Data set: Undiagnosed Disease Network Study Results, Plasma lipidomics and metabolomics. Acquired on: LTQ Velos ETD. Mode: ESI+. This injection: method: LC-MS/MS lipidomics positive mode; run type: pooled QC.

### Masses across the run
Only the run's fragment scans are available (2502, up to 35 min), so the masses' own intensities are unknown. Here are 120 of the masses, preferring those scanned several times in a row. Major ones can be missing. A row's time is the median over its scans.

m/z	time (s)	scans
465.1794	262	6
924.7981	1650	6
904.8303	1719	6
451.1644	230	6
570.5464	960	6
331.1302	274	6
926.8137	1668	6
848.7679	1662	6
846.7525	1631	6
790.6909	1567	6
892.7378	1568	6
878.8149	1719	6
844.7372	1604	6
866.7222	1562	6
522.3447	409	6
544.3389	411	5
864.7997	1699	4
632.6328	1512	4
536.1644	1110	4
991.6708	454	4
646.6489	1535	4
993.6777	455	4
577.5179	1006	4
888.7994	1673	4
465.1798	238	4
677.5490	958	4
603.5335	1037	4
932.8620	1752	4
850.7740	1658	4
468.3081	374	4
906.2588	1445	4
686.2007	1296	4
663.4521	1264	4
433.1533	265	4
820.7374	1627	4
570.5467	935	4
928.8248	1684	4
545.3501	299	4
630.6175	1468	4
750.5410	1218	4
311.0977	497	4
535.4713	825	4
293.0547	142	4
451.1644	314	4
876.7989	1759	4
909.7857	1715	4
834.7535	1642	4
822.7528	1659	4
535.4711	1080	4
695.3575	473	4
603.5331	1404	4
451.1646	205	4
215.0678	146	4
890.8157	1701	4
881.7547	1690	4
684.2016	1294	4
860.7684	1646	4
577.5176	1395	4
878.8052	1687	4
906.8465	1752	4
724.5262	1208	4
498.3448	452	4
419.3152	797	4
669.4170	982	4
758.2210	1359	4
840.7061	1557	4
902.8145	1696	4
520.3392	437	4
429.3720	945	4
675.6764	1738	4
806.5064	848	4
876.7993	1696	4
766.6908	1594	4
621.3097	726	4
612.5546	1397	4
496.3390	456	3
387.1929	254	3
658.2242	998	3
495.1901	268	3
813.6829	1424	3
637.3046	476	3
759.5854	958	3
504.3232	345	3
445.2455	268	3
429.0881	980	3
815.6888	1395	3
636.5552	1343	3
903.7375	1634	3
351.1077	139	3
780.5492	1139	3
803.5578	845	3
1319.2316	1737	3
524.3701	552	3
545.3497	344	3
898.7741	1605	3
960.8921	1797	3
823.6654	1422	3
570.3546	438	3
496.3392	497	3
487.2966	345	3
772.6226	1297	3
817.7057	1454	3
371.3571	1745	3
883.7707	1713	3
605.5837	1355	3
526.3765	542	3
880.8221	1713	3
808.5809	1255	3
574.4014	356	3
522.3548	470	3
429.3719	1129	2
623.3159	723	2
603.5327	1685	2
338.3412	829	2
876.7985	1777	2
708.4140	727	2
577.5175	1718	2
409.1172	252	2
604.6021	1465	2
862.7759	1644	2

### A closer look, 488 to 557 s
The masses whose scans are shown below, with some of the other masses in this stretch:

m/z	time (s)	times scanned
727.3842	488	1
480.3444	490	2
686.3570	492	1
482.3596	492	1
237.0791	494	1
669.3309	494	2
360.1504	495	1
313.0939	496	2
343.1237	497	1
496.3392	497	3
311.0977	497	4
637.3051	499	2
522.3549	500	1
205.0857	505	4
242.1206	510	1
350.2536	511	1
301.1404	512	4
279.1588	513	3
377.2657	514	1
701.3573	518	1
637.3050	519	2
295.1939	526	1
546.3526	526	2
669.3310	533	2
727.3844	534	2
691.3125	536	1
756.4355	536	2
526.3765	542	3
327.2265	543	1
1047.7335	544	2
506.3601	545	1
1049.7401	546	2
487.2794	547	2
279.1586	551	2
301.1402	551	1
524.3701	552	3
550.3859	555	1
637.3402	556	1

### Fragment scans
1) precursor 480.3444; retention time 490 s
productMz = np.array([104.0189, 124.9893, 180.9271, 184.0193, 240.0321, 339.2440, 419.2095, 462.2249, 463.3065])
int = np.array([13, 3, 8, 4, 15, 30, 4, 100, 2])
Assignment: The ion is C24H51NO6P+. A better scan would help confirm this. Much of the strong signal is not assigned to this ion.

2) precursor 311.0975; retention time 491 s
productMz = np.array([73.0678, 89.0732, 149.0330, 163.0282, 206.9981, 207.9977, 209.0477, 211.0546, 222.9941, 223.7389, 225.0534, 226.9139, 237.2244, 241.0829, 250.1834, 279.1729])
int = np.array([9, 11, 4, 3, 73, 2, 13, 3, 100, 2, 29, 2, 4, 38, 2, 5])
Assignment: Reads as siloxane background ion. A better scan would help confirm this. (p = 0.93)

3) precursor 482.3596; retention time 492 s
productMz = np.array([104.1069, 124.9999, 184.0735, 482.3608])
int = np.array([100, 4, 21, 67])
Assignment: Probably LPC O-16:0, C24H52NO6P, as [M+H]+. (p = 0.84).
Peaks:
  482.3608 = C24H53NO6P+ (precursor)
  184.0735 = C5H15NO4P+
  124.9999 = C2H6O4P+
  104.1069 = C5H14NO+

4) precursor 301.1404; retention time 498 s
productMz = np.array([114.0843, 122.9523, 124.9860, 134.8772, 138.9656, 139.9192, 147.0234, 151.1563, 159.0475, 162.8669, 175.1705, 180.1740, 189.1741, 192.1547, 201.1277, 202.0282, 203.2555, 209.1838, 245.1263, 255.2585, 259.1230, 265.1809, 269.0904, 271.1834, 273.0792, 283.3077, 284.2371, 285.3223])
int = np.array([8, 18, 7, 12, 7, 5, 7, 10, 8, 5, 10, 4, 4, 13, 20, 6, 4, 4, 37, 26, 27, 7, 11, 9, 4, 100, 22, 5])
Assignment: The ion is C16H22NaO4+. Another ion of the same compound would help confirm this.

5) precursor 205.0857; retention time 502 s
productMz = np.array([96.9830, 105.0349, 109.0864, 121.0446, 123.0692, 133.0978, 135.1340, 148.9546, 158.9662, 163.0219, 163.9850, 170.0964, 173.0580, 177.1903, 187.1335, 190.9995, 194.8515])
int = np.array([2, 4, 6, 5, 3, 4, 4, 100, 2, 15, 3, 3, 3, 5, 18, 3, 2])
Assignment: Ion formula probably C12H13O3+. A better scan would help confirm this. Much of the strong signal is not assigned to this ion.

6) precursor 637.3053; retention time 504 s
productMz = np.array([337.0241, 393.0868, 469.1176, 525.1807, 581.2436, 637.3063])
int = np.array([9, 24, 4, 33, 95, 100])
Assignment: Formula C29H48O15 ([M+H]+), rings plus double bonds: 6. No structure assigned.
Peaks:
  637.3063 = C29H49O15+ (precursor)
  581.2436 = C25H41O15+
  525.1807 = C21H33O15+
  393.0868 = C11H21O15+

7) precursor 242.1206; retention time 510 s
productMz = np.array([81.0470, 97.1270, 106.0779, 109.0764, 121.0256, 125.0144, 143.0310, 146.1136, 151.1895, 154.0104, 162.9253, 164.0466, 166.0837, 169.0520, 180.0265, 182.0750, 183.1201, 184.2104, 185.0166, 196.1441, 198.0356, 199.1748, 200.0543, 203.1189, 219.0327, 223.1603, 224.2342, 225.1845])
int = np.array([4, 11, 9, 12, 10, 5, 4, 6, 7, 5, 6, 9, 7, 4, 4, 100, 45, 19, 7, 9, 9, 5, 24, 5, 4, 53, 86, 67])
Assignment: Ion formula probably C12H20NO2S+. Much of the strong signal is not assigned to this ion.

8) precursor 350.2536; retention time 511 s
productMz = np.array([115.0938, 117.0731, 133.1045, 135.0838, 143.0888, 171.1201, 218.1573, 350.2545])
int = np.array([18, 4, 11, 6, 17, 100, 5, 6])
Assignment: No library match. Ranked ion formulas (unconfirmed): C18H40NOS2+, score 0.12.

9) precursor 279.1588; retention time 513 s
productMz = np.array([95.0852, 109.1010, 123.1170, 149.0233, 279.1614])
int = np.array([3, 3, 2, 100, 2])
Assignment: Tentatively Dibutyl phthalate, CCCCOC(=O)c1ccccc1C(=O)OCCCC or a related isomer (C16H22O4, [M+H]+). (p = 0.52). Likely class: Benzene and substituted derivatives.
Peaks:
  279.1614 = C16H23O4+ (precursor)
  149.0233 = C8H5O3+

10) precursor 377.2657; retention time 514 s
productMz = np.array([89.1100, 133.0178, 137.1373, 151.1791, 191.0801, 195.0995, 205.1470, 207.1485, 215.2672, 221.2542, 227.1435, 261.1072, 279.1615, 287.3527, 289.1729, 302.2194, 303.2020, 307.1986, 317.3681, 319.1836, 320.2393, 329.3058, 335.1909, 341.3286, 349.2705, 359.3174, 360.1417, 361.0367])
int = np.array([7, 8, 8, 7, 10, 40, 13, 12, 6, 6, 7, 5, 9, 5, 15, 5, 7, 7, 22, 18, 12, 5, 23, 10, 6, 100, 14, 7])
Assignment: Ion formula probably C21H38NaO4+. Another ion of the same compound would help confirm this.

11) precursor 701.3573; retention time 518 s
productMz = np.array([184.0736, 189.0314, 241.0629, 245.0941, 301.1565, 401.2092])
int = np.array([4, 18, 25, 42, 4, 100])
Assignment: Ion formula probably C35H59O10P2+. (p = 0.75).
Peaks:
  401.2092 = C20H34O6P+
  245.0941 = C11H18O4P+
  241.0629 = C11H14O4P+
  189.0314 = C7H10O4P+

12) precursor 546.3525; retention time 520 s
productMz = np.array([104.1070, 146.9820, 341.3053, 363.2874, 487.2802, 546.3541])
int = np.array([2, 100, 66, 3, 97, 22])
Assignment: Probably LPC 18:0, C26H54NO7P, as [M+Na]+. (p = 0.74).
Peaks:
  546.3541 = C26H54NNaO7P+ (precursor)
  487.2802 = C23H45NaO7P+
  341.3053 = C21H41O3+
  146.9820 = C2H5NaO4P+

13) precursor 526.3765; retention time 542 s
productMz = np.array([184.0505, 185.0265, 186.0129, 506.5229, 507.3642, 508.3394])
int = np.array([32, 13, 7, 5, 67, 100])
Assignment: Ion formula probably C26H55NO7P+. What was isolated is the M+2 isotope of that ion.

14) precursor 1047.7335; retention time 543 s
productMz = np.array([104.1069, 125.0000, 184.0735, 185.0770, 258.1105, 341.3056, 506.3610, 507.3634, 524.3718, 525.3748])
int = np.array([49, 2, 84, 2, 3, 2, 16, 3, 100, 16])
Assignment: The ion is C52H109N2O14P2+. (p = 0.99). Likely class: Glycerophospholipids.
Peaks:
  184.0735 = C5H15NO4P+
  104.1069 = C5H14NO+

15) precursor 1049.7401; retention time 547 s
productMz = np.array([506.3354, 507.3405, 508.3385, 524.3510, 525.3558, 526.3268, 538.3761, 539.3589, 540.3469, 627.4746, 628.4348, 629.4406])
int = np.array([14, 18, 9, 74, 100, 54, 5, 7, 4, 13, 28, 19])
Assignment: The ion is C52H109N2O14P2+. What was isolated is the M+2 isotope of that ion.

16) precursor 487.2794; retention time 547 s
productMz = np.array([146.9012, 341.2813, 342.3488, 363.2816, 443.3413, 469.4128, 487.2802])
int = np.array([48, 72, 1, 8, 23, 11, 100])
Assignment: Ion formula probably C23H45NaO7P+. A better scan would help confirm this.

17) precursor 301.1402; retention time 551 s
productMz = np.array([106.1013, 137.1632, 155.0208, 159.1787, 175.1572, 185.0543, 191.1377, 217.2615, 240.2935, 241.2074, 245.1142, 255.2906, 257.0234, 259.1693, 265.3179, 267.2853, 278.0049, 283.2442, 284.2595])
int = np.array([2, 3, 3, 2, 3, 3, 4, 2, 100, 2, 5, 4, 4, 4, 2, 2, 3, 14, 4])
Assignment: The ion is C16H22NaO4+. Another ion of the same compound would help confirm this. Much of the strong signal is not assigned to this ion.

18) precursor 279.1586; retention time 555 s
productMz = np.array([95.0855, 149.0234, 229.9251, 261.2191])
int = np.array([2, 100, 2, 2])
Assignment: Tentatively Dibutyl phthalate, CCCCOC(=O)c1ccccc1C(=O)OCCCC or a related isomer (C16H22O4, [M+H]+). (p = 0.52). Likely class: Benzene and substituted derivatives.
Peaks:
  149.0234 = C8H5O3+

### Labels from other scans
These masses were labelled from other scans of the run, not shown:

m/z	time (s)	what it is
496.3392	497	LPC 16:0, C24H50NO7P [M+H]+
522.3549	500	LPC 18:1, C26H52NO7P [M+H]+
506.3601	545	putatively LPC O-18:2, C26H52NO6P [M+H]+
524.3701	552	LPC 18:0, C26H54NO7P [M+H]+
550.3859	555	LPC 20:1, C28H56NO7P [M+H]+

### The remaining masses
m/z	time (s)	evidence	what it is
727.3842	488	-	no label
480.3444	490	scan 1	probably C24H51NO6P+ (the spectrum may be mixed)
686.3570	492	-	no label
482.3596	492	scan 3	likely LPC O-16:0, C24H52NO6P [M+H]+
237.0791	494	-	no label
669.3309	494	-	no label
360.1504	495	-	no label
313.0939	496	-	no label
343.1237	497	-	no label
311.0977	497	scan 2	probably a siloxane background ion
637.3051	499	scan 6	probably C29H48O15 [M+H]+
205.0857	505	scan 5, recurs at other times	tentatively C12H13O3+ (the spectrum may be mixed) (perhaps background, or a peak's tail)
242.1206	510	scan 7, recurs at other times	tentatively C12H20NO2S+ (the spectrum may be mixed) (perhaps background, or a peak's tail)
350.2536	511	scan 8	no label
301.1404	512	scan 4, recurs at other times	probably C16H22NaO4+ (perhaps background, or a peak's tail)
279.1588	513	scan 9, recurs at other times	tentatively Dibutyl phthalate or an isomer, C16H22O4 [M+H]+, usually a lab contaminant (perhaps background, or a peak's tail)
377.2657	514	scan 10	tentatively C21H38NaO4+
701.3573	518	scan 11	tentatively C35H59O10P2+
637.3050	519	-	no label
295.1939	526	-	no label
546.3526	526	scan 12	likely LPC 18:0, C26H54NO7P [M+Na]+
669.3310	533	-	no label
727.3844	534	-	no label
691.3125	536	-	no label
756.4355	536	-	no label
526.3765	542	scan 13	perhaps an isotope peak of C26H55NO7P+
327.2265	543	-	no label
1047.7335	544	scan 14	C52H109N2O14P2+
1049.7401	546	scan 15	perhaps an isotope peak of C52H109N2O14P2+
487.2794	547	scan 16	tentatively C23H45NaO7P+
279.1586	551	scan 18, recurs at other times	tentatively Dibutyl phthalate or an isomer, C16H22O4 [M+H]+, usually a lab contaminant (perhaps background, or a peak's tail)
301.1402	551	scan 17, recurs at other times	probably C16H22NaO4+ (the spectrum may be mixed) (perhaps background, or a peak's tail)
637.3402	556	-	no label